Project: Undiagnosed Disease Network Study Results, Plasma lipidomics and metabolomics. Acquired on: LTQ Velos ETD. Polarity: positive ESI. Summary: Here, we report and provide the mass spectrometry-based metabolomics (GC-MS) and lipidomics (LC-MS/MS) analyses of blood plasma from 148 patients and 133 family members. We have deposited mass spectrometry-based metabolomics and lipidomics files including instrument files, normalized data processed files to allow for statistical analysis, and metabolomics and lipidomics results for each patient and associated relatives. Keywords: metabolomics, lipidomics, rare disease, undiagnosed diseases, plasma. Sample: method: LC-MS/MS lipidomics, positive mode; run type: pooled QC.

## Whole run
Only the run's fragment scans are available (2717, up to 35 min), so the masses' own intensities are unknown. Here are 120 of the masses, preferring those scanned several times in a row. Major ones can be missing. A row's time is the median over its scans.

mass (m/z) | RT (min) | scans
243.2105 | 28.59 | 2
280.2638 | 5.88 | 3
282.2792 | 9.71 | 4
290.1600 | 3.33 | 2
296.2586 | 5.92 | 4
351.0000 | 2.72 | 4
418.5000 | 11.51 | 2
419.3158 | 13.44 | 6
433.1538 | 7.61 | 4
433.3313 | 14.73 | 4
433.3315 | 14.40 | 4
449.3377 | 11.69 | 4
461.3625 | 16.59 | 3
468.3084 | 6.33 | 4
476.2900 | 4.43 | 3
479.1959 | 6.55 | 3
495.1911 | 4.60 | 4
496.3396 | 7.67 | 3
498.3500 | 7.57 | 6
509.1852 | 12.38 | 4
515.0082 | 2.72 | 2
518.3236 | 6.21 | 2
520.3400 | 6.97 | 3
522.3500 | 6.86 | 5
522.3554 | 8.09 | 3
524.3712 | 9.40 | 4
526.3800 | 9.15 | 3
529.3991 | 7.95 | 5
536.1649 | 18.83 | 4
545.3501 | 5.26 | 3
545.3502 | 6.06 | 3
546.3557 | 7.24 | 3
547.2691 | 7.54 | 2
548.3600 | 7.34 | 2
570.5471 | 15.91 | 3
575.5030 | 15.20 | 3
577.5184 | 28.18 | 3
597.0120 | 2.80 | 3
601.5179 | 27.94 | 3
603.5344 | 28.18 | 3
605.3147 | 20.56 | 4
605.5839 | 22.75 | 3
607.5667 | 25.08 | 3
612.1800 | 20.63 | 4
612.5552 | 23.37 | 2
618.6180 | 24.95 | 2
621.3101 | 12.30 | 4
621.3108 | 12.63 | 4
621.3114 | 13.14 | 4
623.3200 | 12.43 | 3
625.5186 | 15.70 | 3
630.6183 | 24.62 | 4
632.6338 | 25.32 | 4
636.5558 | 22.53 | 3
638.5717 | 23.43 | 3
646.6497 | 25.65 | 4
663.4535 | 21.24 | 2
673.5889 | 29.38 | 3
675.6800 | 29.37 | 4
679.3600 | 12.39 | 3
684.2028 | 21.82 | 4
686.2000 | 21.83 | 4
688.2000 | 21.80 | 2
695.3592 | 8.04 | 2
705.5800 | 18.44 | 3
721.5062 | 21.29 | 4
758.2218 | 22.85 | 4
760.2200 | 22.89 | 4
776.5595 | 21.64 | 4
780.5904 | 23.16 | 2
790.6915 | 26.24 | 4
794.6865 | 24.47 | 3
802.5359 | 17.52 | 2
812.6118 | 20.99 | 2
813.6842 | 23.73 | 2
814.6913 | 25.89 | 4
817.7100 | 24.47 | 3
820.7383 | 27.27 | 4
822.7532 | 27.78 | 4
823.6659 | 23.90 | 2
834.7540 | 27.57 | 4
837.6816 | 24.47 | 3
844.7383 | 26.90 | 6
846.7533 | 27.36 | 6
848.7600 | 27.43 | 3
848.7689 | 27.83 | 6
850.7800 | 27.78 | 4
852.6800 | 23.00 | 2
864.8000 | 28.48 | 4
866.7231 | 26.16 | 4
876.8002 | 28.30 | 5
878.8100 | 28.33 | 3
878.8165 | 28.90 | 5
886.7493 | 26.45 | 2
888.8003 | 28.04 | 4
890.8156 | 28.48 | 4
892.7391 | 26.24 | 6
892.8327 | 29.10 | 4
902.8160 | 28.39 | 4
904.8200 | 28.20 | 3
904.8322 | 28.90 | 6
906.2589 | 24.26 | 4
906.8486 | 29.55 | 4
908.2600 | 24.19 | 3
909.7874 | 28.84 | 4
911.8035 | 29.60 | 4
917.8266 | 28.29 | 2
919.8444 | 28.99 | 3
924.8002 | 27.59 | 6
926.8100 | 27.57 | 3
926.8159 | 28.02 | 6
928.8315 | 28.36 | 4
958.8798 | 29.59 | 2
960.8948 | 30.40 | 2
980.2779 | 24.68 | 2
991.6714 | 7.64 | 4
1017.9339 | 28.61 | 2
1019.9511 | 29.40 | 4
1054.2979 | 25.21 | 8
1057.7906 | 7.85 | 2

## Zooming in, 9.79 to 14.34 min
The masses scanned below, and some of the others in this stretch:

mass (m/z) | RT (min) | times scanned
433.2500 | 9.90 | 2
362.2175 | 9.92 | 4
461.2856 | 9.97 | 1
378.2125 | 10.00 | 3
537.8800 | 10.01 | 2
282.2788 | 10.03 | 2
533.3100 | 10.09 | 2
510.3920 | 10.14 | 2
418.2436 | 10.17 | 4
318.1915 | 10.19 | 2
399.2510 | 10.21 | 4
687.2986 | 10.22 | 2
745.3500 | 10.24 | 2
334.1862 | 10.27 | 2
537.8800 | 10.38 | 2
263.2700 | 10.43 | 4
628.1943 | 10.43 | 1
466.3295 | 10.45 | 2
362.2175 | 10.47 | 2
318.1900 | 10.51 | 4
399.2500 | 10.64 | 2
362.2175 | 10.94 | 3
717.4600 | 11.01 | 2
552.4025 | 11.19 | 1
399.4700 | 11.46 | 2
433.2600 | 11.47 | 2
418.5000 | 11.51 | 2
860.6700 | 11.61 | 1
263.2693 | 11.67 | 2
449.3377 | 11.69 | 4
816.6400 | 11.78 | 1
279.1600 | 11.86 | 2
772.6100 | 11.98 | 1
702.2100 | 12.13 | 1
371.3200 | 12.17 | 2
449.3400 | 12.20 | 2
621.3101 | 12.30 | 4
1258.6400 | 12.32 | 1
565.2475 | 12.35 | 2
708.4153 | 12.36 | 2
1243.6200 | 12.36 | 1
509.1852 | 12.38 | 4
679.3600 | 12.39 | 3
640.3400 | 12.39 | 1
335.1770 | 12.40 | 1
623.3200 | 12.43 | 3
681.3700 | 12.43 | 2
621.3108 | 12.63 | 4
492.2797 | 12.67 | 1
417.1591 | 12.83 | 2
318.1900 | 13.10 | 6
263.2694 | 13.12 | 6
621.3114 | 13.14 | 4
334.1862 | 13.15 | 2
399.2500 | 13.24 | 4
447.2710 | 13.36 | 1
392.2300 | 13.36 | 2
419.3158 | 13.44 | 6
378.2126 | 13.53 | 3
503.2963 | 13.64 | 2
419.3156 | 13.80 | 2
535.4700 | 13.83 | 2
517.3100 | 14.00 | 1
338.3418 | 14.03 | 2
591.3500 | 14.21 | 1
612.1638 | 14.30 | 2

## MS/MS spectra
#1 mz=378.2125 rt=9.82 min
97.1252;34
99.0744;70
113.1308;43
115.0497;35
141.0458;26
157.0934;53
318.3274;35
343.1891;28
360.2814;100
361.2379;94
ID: Ion formula probably C17H32NO8+. This scan alone may not settle the call.

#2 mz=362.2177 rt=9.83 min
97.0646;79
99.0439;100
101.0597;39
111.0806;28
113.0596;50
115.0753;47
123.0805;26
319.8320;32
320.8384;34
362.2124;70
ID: Likely formula C17H28O7 ([M+NH4]+, ion C17H32NO7+).
Annotated peaks:
  m/z 97.0646 C6H9O+
  m/z 99.0439 C5H7O2+
  m/z 101.0597 C5H9O2+
  m/z 111.0806 C7H11O+
  m/z 113.0596 C6H9O2+
  m/z 115.0753 C6H11O2+
  m/z 123.0805 C8H11O+

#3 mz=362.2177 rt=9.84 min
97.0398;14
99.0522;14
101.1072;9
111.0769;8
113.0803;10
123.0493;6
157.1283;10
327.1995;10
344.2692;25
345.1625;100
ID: Ion formula C17H32NO7+; adduct and structure open. This scan alone may not settle the call.

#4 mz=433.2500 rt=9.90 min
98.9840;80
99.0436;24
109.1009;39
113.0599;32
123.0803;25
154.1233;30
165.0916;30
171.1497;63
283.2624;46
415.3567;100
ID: Fragments with one fitting formula: 171.1497 C9H19N2O+, 165.0916 C10H13O2+, 154.1233 C9H16NO+, 123.0803 C8H11O+, 113.0599 C6H9O2+, 109.1009 C8H13+. Formula: undetermined. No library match.

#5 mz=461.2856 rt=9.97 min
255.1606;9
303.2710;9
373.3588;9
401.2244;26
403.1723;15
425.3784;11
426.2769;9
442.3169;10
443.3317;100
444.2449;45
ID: Formula: undetermined. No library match.

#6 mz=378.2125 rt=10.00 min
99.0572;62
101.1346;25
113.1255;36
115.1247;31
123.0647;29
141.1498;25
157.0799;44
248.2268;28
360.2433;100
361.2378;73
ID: Ion formula probably C17H32NO8+. This scan alone may not settle the call.

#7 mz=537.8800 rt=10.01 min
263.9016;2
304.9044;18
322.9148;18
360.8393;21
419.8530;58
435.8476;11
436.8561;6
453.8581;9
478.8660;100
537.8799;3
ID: Likely inorganic or metal-containing ion.

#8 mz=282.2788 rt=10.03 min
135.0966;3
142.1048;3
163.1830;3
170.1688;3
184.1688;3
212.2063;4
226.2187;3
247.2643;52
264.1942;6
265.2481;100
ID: Ion formula probably C18H36NO+.

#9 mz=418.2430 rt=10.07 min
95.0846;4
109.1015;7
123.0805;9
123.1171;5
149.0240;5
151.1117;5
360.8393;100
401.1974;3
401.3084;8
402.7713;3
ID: Fragments with one fitting formula: 151.1117 C10H15O+, 123.0805 C8H11O+, 109.1015 C8H13+. Formula: undetermined. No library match.

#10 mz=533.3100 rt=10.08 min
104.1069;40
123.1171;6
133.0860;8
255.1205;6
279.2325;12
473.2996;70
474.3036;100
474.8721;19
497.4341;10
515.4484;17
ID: Fragments with one fitting formula: 133.0860 C6H13O3+, 123.1171 C9H15+, 104.1069 C5H14NO+. Often a marker: 104.1069 (choline); isomers are possible. Formula: undetermined. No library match.

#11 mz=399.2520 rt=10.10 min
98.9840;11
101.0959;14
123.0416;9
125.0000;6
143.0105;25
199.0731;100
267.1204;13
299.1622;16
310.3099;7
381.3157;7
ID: Likely Tri(butoxyethyl)phosphate, CCCCOCCOP(=O)(OCCOCCCC)OCCOCCCC (C18H39O7P, [M+H]+).
Annotated peaks:
  m/z 98.9840 H4O4P+
  m/z 101.0959 C6H13O+ from *CCOCCCC
  m/z 125.0000 C2H6O4P+
  m/z 143.0105 C2H8O5P+
  m/z 199.0731 C6H16O5P+
  m/z 299.1622 C12H28O6P+ from *OP(=O)(OCCOCCCC)OCCOCCCC
Structure candidates for C18H39O7P [M+H]+, most likely first:
  Tri(butoxyethyl)phosphate, CCCCOCCOP(=O)(OCCOCCCC)OCCOCCCC (88%)
  not listed (12%)

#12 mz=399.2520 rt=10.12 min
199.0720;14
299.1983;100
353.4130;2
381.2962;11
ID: Likely Tri(butoxyethyl)phosphate, CCCCOCCOP(=O)(OCCOCCCC)OCCOCCCC (C18H39O7P, [M+H]+). This scan alone may not settle the call.
Annotated peaks:
  m/z 299.1983 C13H32O5P+ loss of C5H8O2
Structure candidates for C18H39O7P [M+H]+, most likely first:
  Tri(butoxyethyl)phosphate, CCCCOCCOP(=O)(OCCOCCCC)OCCOCCCC (85%)
  not listed (15%)

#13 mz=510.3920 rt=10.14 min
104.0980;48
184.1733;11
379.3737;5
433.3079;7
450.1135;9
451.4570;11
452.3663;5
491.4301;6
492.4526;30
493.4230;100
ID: Ion formula probably C26H57NO6P+. This scan alone may not settle the call.

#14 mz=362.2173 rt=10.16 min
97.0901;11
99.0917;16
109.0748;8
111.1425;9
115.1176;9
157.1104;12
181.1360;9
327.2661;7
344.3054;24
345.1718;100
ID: Ion formula C17H32NO7+; adduct and structure open. This scan alone may not settle the call.

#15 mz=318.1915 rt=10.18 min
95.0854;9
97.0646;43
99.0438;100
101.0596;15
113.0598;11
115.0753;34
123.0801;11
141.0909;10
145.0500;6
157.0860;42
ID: Likely formula C15H24O6 ([M+NH4]+, ion C15H28NO6+).
Annotated peaks:
  m/z 95.0854 C7H11+
  m/z 97.0646 C6H9O+
  m/z 99.0438 C5H7O2+
  m/z 101.0596 C5H9O2+
  m/z 113.0598 C6H9O2+
  m/z 115.0753 C6H11O2+
  m/z 123.0801 C8H11O+ loss of C7H17NO5
  m/z 141.0909 C8H13O2+ loss of C7H15NO4
  m/z 145.0500 C6H9O4+ loss of C9H19NO2
  m/z 157.0860 C8H13O3+ loss of C7H15NO3
Structure candidates for C15H24O6 [M+NH4]+, most likely first:
  CC=COC1C(C2COC(C)(C)O2)OC2OC(C)(C)OC21 (11%)
  not listed (89%)

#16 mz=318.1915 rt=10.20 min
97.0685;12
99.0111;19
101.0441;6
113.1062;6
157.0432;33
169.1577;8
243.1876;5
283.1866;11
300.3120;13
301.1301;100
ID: Ion formula C15H28NO6+; adduct and structure open. This scan alone may not settle the call. Some main peaks are unassigned, so the spectrum may be mixed.

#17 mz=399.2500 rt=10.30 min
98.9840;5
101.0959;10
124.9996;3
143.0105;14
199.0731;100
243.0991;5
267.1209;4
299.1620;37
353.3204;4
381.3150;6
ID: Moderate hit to Tri(butoxyethyl)phosphate, CCCCOCCOP(=O)(OCCOCCCC)OCCOCCCC; C18H39O7P as [M+H]+. The formula is firmer than the structure.
Annotated peaks:
  m/z 98.9840 H4O4P+
  m/z 101.0959 C6H13O+
  m/z 124.9996 C2H6O4P+
  m/z 143.0105 C2H8O5P+
  m/z 199.0731 C6H16O5P+
  m/z 243.0991 C8H20O6P+ loss of C10H20O
  m/z 299.1620 C12H28O6P+ loss of C6H12O

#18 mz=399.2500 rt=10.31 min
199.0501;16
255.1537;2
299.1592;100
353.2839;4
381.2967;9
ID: Ion formula C18H40O7P+; adduct and structure open. This scan alone may not settle the call.

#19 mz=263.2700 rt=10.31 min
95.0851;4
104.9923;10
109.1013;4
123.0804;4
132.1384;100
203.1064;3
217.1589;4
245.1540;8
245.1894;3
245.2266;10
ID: Ion formula probably C14H35N2O2+.
Annotated peaks:
  m/z 132.1384 C7H18NO+ loss of C7H17NO

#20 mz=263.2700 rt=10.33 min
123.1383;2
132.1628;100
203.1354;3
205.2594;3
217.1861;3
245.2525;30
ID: Ion formula probably C14H35N2O2+. This scan alone may not settle the call. Some main peaks are unassigned, so the spectrum may be mixed.

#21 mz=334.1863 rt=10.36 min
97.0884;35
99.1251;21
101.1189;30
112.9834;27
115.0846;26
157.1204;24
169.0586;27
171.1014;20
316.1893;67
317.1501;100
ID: Fragments with one fitting formula: 171.1014 C9H15O3+. Formula: undetermined. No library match.

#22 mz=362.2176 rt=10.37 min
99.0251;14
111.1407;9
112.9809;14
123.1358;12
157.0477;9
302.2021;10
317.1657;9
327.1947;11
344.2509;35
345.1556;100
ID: Ion formula probably C17H32NO7+. This scan alone may not settle the call.

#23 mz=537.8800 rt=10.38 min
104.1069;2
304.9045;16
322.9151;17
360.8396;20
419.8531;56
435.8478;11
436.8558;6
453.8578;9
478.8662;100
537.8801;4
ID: Likely inorganic or metal-containing ion.

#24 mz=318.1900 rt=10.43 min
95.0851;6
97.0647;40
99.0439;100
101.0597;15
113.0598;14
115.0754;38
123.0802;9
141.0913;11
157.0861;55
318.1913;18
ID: Likely formula C15H24O6 ([M+NH4]+, ion C15H28NO6+).
Annotated peaks:
  m/z 95.0851 C7H11+
  m/z 97.0647 C6H9O+
  m/z 99.0439 C5H7O2+
  m/z 101.0597 C5H9O2+
  m/z 113.0598 C6H9O2+
  m/z 115.0754 C6H11O2+
  m/z 123.0802 C8H11O+ loss of C7H17NO5
  m/z 141.0913 C8H13O2+ loss of C7H15NO4
  m/z 157.0861 C8H13O3+ loss of C7H15NO3
  m/z 318.1913 C15H28NO6+ (precursor)

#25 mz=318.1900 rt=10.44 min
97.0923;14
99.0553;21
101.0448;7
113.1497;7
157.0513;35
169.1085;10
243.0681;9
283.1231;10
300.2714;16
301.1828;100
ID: Ion formula C15H28NO6+; adduct and structure open. This scan alone may not settle the call. Some main peaks are unassigned, so the spectrum may be mixed.

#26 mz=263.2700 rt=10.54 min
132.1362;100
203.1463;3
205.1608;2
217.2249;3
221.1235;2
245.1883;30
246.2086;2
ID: Ion formula probably C14H35N2O2+. This scan alone may not settle the call. Some main peaks are unassigned, so the spectrum may be mixed.

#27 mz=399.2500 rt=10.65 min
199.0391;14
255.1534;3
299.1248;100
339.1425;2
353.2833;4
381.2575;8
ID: Likely Tri(butoxyethyl)phosphate, CCCCOCCOP(=O)(OCCOCCCC)OCCOCCCC (C18H39O7P, [M+H]+). This scan alone may not settle the call.
Annotated peaks:
  m/z 299.1248 C11H24O7P+ loss of C7H16
Structure candidates for C18H39O7P [M+H]+, most likely first:
  Tri(butoxyethyl)phosphate, CCCCOCCOP(=O)(OCCOCCCC)OCCOCCCC (85%)
  not listed (15%)

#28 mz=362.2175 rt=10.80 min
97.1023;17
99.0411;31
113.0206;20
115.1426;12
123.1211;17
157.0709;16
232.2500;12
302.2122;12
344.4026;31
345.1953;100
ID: Ion formula C17H32NO7+; adduct and structure open. This scan alone may not settle the call.

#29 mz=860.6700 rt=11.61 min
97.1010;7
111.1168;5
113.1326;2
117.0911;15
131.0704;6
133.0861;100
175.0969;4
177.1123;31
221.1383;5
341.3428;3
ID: Tentatively CCCCCCCCCCCCCCCCCCOCCOCCOCCOCCOCCOCCOCCOCCOCCOCCOCCOCCOCCO or a related isomer (C44H90O14, [M+NH4]+).
Annotated peaks:
  m/z 97.1010 C7H13+
  m/z 111.1168 C8H15+
  m/z 117.0911 C6H13O2+
  m/z 131.0704 C6H11O3+
  m/z 133.0861 C6H13O3+
  m/z 175.0969 C8H15O4+
  m/z 177.1123 C8H17O4+
  m/z 221.1383 C10H21O5+

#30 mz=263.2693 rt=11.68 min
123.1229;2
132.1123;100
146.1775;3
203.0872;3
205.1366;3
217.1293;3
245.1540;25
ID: Ion formula probably C14H35N2O2+. This scan alone may not settle the call. Some main peaks are unassigned, so the spectrum may be mixed.

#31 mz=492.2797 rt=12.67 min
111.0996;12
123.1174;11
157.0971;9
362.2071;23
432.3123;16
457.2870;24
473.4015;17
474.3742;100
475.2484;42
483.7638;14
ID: Fragments with one fitting formula: 157.0971 C7H13N2O2+, 123.1174 C9H15+. Formula: undetermined. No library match.

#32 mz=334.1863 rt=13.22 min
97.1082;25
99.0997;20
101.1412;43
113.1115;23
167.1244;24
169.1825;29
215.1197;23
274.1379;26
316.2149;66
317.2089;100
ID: Ion formula probably C15H28NO7+. This scan alone may not settle the call.

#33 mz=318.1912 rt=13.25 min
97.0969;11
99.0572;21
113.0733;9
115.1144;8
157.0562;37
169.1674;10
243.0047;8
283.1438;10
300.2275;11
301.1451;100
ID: Ion formula C15H28NO6+; adduct and structure open. This scan alone may not settle the call. Some main peaks are unassigned, so the spectrum may be mixed.

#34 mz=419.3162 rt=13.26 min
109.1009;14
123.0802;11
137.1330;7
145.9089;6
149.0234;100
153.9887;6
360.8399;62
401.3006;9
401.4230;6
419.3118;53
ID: Fragments with one fitting formula: 137.1330 C10H17+, 123.0802 C8H11O+, 109.1009 C8H13+. Formula: undetermined. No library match.

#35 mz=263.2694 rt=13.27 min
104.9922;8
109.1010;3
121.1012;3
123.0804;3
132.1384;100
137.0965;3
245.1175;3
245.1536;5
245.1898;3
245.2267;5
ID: Ion formula probably C14H35N2O2+.
Annotated peaks:
  m/z 132.1384 C7H18NO+ loss of C7H17NO

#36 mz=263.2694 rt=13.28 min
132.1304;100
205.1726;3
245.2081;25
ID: Ion formula probably C14H35N2O2+. This scan alone may not settle the call. Some main peaks are unassigned, so the spectrum may be mixed.

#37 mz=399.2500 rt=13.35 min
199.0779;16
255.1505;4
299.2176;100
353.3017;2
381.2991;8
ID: Ion formula C18H40O7P+; adduct and structure open. This scan alone may not settle the call.

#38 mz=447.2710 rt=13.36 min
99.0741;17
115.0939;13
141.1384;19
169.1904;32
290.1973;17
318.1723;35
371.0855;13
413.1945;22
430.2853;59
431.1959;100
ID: Fragments with one fitting formula: 141.1384 C8H17N2+. Formula: undetermined. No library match.

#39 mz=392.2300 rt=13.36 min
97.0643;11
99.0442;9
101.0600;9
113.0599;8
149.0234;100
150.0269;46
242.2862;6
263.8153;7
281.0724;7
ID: Fragments with one fitting formula: 113.0599 C6H9O2+, 101.0600 C5H9O2+, 99.0442 C5H7O2+. Formula: undetermined. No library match.

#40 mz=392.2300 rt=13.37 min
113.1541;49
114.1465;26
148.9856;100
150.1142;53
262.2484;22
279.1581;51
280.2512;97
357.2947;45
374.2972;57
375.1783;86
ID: Formula: undetermined. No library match.

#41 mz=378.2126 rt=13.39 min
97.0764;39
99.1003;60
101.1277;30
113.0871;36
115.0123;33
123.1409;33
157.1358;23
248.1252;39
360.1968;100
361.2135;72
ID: Fragments with one fitting formula: 97.0764 C5H9N2+. Formula: undetermined. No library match.

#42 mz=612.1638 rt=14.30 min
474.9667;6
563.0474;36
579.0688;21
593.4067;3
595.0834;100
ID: Likely siloxane background ion. This scan alone may not settle the call.

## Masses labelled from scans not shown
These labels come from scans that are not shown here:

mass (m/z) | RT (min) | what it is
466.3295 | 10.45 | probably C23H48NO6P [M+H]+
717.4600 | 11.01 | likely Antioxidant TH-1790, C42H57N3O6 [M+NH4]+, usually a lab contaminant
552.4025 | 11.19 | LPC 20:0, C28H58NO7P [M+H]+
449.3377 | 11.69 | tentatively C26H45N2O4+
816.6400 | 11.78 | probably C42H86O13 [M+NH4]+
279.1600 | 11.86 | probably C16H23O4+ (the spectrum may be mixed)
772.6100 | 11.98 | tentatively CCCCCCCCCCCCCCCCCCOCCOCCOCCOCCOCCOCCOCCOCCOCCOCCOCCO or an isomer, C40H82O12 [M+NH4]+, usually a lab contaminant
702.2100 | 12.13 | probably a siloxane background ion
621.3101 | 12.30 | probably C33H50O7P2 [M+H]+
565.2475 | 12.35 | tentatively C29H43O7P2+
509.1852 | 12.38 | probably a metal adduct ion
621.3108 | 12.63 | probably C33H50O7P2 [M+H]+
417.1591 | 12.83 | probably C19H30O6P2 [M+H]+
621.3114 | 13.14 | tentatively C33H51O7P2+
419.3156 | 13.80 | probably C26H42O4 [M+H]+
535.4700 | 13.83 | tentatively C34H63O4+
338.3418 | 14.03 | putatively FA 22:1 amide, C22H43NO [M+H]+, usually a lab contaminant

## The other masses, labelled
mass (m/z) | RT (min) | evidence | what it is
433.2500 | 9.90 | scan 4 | unknown
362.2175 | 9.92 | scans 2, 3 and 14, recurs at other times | probably C17H28O7 [M+NH4]+ (perhaps background, or a peak's tail)
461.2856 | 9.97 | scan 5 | unknown
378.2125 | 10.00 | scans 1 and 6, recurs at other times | tentatively C17H32NO8+ (perhaps background, or a peak's tail)
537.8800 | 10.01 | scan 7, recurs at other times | probably an inorganic or metal-containing ion (perhaps background, or a peak's tail)
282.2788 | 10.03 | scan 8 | tentatively C18H36NO+
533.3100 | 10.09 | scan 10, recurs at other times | unknown (perhaps background, or a peak's tail)
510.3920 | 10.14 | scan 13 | tentatively C26H57NO6P+
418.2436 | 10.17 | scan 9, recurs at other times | unknown (perhaps background, or a peak's tail)
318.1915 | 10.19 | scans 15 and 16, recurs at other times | probably C15H24O6 [M+NH4]+ (perhaps background, or a peak's tail)
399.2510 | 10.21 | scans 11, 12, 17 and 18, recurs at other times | likely Tri(butoxyethyl)phosphate, C18H39O7P [M+H]+, usually a lab contaminant (perhaps background, or a peak's tail)
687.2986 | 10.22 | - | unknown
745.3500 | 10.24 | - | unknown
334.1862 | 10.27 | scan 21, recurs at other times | unknown (perhaps background, or a peak's tail)
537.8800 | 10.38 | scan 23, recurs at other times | probably an inorganic or metal-containing ion (perhaps background, or a peak's tail)
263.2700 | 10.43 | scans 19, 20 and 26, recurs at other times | tentatively C14H35N2O2+ (perhaps background, or a peak's tail)
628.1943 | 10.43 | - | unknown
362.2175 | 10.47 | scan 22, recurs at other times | tentatively C17H32NO7+ (perhaps background, or a peak's tail)
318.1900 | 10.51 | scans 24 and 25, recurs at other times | probably C15H24O6 [M+NH4]+ (perhaps background, or a peak's tail)
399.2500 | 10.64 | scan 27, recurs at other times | likely Tri(butoxyethyl)phosphate, C18H39O7P [M+H]+, usually a lab contaminant (perhaps background, or a peak's tail)
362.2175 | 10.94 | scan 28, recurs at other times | probably C17H32NO7+ (perhaps background, or a peak's tail)
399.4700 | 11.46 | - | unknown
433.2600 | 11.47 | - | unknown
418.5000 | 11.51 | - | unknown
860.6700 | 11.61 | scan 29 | tentatively CCCCCCCCCCCCCCCCCCOCCOCCOCCOCCOCCOCCOCCOCCOCCOCCOCCOCCOCCO or an isomer, C44H90O14 [M+NH4]+, usually a lab contaminant
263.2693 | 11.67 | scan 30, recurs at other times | tentatively C14H35N2O2+ (the spectrum may be mixed) (perhaps background, or a peak's tail)
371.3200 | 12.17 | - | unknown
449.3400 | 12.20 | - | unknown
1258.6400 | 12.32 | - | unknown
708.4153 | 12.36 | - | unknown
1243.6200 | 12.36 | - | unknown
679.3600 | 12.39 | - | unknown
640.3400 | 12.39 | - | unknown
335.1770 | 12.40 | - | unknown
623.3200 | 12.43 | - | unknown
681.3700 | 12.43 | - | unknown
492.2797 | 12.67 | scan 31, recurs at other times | unknown (perhaps background, or a peak's tail)
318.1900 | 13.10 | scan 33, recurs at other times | probably C15H28NO6+ (the spectrum may be mixed) (perhaps background, or a peak's tail)
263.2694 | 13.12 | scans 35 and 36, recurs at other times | tentatively C14H35N2O2+ (perhaps background, or a peak's tail)
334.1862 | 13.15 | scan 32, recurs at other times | tentatively C15H28NO7+ (perhaps background, or a peak's tail)
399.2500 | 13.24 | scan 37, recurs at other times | probably C18H40O7P+ (perhaps background, or a peak's tail)
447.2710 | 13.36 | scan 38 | unknown
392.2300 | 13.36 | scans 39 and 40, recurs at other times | unknown (perhaps background, or a peak's tail)
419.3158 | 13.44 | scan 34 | unknown
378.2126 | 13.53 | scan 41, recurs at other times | unknown (perhaps background, or a peak's tail)
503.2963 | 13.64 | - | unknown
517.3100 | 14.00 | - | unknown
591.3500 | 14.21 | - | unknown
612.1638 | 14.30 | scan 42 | probably a siloxane background ion